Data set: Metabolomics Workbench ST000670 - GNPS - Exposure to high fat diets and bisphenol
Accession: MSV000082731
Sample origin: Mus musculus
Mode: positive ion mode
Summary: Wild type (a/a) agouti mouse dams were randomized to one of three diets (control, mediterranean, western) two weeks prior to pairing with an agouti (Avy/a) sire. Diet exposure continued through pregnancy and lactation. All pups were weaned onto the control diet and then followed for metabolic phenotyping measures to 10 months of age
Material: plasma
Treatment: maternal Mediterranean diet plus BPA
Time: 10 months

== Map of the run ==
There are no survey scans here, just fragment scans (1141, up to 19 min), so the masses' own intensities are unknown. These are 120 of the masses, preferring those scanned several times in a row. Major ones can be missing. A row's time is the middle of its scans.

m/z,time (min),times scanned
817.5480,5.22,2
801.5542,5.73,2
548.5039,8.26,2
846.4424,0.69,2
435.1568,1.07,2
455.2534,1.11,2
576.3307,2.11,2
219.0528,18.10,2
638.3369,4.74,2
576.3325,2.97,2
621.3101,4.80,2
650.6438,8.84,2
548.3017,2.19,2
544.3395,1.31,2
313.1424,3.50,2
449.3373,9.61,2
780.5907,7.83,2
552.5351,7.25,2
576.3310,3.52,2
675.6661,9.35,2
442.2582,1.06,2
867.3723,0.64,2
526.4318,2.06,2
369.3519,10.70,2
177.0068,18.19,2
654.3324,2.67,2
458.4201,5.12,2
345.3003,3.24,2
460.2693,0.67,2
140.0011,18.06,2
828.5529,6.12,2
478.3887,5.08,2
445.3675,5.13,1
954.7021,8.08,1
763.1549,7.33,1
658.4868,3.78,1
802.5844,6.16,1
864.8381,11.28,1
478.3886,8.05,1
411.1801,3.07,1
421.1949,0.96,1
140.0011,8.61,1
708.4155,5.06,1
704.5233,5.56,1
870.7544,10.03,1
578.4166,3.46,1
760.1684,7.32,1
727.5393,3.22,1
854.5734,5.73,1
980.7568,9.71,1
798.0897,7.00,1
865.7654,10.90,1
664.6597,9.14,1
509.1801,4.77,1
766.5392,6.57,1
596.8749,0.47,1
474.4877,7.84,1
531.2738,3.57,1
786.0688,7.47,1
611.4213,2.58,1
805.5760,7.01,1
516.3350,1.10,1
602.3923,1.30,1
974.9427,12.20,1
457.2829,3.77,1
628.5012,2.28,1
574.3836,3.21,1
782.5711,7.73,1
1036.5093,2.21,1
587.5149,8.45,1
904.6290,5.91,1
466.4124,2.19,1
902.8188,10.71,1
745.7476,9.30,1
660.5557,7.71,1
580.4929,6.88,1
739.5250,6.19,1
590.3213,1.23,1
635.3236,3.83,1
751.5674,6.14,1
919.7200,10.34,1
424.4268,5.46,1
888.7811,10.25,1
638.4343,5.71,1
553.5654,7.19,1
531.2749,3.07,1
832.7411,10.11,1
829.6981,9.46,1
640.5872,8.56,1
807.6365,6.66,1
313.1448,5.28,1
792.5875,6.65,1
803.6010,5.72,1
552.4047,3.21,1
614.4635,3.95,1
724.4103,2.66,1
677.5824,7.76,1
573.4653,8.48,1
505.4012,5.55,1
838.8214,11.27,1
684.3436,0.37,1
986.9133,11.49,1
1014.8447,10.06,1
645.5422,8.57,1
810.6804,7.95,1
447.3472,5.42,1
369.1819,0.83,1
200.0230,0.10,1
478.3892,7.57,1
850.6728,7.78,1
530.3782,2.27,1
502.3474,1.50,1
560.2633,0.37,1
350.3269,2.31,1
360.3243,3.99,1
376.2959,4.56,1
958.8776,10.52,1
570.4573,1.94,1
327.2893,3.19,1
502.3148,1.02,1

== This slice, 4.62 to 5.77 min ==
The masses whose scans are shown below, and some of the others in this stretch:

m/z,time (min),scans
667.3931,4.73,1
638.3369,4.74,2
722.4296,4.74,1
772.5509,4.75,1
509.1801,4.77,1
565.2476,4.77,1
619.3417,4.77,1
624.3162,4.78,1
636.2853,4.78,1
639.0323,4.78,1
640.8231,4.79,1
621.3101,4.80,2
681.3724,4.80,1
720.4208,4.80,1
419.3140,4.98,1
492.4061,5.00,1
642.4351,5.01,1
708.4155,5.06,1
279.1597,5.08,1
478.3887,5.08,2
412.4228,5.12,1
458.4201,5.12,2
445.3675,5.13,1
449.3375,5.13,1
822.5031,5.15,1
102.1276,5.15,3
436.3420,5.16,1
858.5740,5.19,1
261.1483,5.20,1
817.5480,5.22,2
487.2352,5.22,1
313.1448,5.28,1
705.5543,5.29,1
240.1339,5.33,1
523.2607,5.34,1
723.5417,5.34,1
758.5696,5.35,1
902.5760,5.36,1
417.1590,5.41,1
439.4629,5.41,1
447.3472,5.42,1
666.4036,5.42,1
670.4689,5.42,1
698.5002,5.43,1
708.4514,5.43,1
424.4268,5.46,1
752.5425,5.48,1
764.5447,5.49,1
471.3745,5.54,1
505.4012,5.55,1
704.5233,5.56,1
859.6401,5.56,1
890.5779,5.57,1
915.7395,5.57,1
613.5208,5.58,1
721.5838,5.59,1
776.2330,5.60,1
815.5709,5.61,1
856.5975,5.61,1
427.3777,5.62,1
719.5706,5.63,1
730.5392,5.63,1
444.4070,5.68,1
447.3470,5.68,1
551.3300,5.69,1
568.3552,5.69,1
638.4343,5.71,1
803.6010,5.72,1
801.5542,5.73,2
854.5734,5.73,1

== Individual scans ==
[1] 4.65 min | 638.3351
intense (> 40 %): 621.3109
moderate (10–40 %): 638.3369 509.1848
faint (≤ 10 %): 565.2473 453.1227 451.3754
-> Fragments: 621.3109 C33H51O7P2+, 565.2473 C29H43O7P2+, 509.1848 C25H35O7P2+. Ion formula probably C33H54NO7P2+.
Possible structures for C33H50O7P2 [M+NH4]+ (probability): 0.39 CC(C)(C)c1ccc(OP2OCC3(CO2)COP(=O)(Oc2ccc(C(C)(C)C)cc2C(C)(C)C)OC3)c(C(C)(C)C)c1; 0.61 none of these

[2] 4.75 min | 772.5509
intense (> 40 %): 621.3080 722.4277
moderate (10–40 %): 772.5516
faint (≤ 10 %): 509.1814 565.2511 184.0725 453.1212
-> Ion formula probably C42H79NO9P+. A better scan would help confirm this. Some main peaks are unassigned, so the spectrum may be mixed.

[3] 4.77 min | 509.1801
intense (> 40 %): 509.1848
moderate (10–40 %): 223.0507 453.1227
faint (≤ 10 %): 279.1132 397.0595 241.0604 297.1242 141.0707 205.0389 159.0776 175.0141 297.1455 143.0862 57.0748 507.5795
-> Reads as metal adduct ion.

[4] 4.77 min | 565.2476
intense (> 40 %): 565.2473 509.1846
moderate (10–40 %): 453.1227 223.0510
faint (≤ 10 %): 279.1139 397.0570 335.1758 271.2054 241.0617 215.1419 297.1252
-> Ion formula probably C29H43O7P2+.

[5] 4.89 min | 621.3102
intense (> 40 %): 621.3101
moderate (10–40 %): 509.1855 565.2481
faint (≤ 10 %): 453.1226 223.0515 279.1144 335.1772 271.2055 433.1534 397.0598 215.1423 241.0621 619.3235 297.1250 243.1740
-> Likely formula C33H50O7P2 ([M+H]+, ion C33H51O7P2+). Class: Benzene and substituted derivatives.

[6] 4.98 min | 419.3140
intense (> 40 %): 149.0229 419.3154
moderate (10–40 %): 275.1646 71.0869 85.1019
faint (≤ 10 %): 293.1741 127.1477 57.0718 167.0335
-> Fragments: 275.1646 C17H23O3+, 149.0229 C8H5O3+, 85.1019 C6H13+. Likely Diisononyl phthalate, CC(C)CCCCCCOC(=O)c1ccccc1C(=O)OCCCCCCC(C)C or a close isomer (C26H42O4, [M+H]+). Class: Benzene and substituted derivatives.

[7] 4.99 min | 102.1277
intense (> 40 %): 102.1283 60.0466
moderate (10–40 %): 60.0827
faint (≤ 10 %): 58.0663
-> Ion formula probably C6H16N+.

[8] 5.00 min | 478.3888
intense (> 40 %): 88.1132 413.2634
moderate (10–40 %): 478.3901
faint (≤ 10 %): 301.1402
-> Ion formula probably C29H52NO4+. A better scan would help confirm this.

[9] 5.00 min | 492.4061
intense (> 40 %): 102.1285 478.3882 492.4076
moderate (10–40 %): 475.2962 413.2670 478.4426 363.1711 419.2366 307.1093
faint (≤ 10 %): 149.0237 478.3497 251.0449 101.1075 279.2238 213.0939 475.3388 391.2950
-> Ion formula probably C30H54NO4+. A better scan would help confirm this.

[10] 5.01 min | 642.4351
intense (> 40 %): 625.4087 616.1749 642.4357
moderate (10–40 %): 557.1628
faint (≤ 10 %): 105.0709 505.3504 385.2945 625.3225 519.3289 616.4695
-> Neutral losses: NH3 to 625.4087. Small ions: 105.0709 C8H9+.

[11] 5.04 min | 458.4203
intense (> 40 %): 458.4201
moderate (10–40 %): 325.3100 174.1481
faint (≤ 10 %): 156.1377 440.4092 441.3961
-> The ion is C27H56NO4+. Class: Fatty Acyls.

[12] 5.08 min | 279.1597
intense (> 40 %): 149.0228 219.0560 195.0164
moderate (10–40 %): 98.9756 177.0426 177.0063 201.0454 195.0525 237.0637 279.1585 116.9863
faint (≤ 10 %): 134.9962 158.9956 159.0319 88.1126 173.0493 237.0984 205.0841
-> Likely formula C16H22O4 ([M+H]+, ion C16H23O4+).

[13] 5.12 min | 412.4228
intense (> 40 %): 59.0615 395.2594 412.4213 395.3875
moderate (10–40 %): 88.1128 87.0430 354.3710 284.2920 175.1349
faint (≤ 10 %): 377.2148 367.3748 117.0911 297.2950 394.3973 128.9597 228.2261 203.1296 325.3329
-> Small ions: 88.1128 C5H14N+, 87.0430 C4H7O2+.

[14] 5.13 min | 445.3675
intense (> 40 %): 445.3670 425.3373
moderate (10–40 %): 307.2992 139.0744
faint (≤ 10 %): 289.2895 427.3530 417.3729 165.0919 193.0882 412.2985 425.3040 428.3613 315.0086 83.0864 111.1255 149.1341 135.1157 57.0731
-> The ion is C29H49O3+. A better scan would help confirm this.

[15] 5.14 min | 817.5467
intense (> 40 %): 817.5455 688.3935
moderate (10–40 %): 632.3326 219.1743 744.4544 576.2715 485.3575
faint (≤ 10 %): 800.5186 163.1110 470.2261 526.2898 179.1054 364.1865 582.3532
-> Ion formula probably C48H73N4O7+. Class: Benzene and substituted derivatives. A better scan would help confirm this.

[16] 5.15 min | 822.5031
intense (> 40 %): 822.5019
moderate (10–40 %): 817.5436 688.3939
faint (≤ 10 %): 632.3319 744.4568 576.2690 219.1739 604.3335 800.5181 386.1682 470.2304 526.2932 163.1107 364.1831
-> Ion formula probably C48H69N3NaO7+. This ion alone may not settle the call.

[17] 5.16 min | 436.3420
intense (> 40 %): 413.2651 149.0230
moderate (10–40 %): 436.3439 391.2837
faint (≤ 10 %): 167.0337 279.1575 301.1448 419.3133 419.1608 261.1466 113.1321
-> The ion is C26H46NO4+. A better scan would help confirm this.

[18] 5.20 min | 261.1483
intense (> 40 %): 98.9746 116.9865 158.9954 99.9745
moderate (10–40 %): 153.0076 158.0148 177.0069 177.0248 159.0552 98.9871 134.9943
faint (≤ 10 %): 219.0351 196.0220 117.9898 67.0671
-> Ion formula probably C16H21O3+. This ion alone may not settle the call. Some main peaks are unassigned, so the spectrum may be mixed.

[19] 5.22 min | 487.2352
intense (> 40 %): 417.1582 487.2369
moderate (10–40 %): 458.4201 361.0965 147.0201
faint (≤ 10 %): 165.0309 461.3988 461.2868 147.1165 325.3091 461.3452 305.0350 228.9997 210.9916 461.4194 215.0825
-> Fragment formulas: 417.1582 C19H31O6P2+, 361.0965 C15H23O6P2+. Likely formula C24H40O6P2 ([M+H]+, ion C24H41O6P2+).
Possible structures for C24H40O6P2 [M+H]+ (probability): 0.20 CC(C)(C)COP1OCC2(CO1)COP(Oc1ccc(C(C)(C)C)cc1C(C)(C)C)OC2 (in silico); 0.80 none of these

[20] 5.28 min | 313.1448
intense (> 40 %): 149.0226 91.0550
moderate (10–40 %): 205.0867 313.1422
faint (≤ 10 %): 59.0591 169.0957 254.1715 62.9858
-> Likely Benzyl butyl phthalate, CCCCOC(=O)c1ccccc1C(=O)OCc1ccccc1 or a close isomer (C19H20O4, [M+H]+). Class: Benzene and substituted derivatives.
Possible structures for C19H20O4 [M+H]+ (probability): 0.44 Benzyl butyl phthalate, CCCCOC(=O)c1ccccc1C(=O)OCc1ccccc1; 0.56 none of these

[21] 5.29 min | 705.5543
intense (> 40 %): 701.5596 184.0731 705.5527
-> Ion formula probably C38H78N2O7P+.

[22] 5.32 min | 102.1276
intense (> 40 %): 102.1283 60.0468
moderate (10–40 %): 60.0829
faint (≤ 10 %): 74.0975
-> Ion formula probably C6H16N+.

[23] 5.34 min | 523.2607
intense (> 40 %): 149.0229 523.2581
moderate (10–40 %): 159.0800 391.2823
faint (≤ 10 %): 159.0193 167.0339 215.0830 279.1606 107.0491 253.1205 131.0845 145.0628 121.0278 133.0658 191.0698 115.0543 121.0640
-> Ion formula probably C31H40O5P+.

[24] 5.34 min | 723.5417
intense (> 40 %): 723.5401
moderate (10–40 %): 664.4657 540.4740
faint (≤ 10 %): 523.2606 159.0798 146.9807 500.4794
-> A weak lead: SM 34:2;O2, C39H77N2O6P, [M+Na]+.

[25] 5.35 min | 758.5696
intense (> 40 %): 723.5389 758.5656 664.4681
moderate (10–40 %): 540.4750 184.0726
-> The ion is C42H81NO8P+. A better scan would help confirm this.

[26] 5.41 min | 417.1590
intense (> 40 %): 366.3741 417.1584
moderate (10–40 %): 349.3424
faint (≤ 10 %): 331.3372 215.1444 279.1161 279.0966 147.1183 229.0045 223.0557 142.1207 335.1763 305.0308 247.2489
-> The ion is C19H31O6P2+. A better scan would help confirm this. Some main peaks are unassigned, so the spectrum may be mixed.

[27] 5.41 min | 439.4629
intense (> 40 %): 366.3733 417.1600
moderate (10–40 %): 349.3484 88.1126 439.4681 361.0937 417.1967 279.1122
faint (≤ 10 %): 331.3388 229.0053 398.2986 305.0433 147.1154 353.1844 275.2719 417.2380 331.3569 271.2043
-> Fragment formulas: 366.3733 C24H48NO+, 88.1126 C5H14N+. Ion formula probably C28H59N2O+.

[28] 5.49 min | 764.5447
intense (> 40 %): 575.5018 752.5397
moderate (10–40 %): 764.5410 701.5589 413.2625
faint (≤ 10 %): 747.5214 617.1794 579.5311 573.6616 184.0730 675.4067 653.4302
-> The ion is C40H79NO10P+. Class: Glycerophospholipids.

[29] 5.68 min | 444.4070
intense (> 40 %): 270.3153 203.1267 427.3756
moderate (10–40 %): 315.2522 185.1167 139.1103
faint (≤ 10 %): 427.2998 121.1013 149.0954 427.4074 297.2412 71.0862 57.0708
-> The ion is C26H54NO4+. Class: Fatty Acyls.

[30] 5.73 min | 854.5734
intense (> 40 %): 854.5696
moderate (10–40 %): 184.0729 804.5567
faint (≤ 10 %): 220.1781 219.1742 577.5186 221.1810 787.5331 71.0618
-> Level 3: PC 42:10 | C50H80NO8P | [M+H]+. Only the total of carbons and double bonds is known.

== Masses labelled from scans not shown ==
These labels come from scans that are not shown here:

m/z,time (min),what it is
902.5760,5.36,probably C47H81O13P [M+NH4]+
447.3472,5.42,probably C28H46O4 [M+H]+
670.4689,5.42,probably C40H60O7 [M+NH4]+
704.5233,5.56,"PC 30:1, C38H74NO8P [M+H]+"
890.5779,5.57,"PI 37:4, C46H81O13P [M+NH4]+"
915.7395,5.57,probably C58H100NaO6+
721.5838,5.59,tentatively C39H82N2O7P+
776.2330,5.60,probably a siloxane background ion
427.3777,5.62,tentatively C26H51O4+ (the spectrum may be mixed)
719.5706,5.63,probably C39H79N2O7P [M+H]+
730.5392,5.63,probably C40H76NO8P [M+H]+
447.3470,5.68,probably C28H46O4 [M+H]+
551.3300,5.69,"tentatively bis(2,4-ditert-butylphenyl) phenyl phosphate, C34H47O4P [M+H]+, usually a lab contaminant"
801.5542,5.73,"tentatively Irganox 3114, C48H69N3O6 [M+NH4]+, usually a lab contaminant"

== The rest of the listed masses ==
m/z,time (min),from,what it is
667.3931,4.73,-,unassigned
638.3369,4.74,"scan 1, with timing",probably [M+NH4]+ of the molecule that gives 621.3101 (C33H50O7P2)
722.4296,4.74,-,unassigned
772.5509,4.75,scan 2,tentatively C42H79NO9P+ (the spectrum may be mixed)
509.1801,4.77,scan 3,probably a metal adduct ion
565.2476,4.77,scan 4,tentatively C29H43O7P2+
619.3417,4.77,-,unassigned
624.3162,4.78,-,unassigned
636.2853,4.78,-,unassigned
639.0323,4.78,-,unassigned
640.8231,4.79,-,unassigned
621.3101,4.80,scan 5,probably C33H50O7P2 [M+H]+
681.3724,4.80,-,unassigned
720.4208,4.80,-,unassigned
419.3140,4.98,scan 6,"likely Diisononyl phthalate or an isomer, C26H42O4 [M+H]+, usually a lab contaminant"
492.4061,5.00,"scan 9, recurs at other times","tentatively C30H54NO4+ (perhaps background, or a peak's tail)"
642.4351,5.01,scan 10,unassigned
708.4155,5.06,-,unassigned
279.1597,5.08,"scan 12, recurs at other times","probably C16H22O4 [M+H]+ (perhaps background, or a peak's tail)"
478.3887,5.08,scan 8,tentatively C29H52NO4+
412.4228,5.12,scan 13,unassigned
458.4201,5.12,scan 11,C27H56NO4+
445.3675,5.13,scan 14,probably C29H49O3+
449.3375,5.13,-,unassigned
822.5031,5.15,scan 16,tentatively C48H69N3NaO7+
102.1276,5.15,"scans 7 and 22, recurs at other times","tentatively C6H16N+ (perhaps background, or a peak's tail)"
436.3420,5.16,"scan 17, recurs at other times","probably C26H46NO4+ (perhaps background, or a peak's tail)"
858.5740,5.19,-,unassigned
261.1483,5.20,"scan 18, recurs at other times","tentatively C16H21O3+ (the spectrum may be mixed) (perhaps background, or a peak's tail)"
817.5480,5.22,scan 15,tentatively C48H73N4O7+
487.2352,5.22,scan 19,probably C24H40O6P2 [M+H]+
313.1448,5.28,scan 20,"likely Benzyl butyl phthalate or an isomer, C19H20O4 [M+H]+, usually a lab contaminant"
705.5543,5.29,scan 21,tentatively C38H78N2O7P+
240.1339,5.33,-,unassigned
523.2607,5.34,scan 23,tentatively C31H40O5P+
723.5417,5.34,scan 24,"tentatively SM 34:2;O2, C39H77N2O6P [M+Na]+"
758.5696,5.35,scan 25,probably C42H81NO8P+
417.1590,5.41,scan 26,probably C19H31O6P2+ (the spectrum may be mixed)
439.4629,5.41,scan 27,tentatively C28H59N2O+
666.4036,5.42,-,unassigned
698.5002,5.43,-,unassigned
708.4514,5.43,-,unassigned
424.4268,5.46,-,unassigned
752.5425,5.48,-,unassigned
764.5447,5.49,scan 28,C40H79NO10P+
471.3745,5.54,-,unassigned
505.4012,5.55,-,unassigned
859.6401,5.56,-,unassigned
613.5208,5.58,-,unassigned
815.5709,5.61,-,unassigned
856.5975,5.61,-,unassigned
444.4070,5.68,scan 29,C26H54NO4+
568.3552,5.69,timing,"probably [M+NH4]+ of the molecule that gives 551.3300 (tentatively bis(2,4-ditert-butylphenyl) phenyl phosphate), usually a lab contaminant"
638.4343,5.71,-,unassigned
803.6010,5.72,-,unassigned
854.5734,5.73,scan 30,"PC 42:10, C50H80NO8P [M+H]+"

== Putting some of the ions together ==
- At 4.80 min, 2 masses probably come from one molecule, C33H50O7P2: 621.3101 [M+H]+ and 638.3369 [M+NH4]+.
- At 5.69 min, 2 masses probably come from one molecule, tentatively bis(2,4-ditert-butylphenyl) phenyl phosphate (C34H47O4P), usually a lab contaminant: 551.3300 [M+H]+ and 568.3552 [M+NH4]+.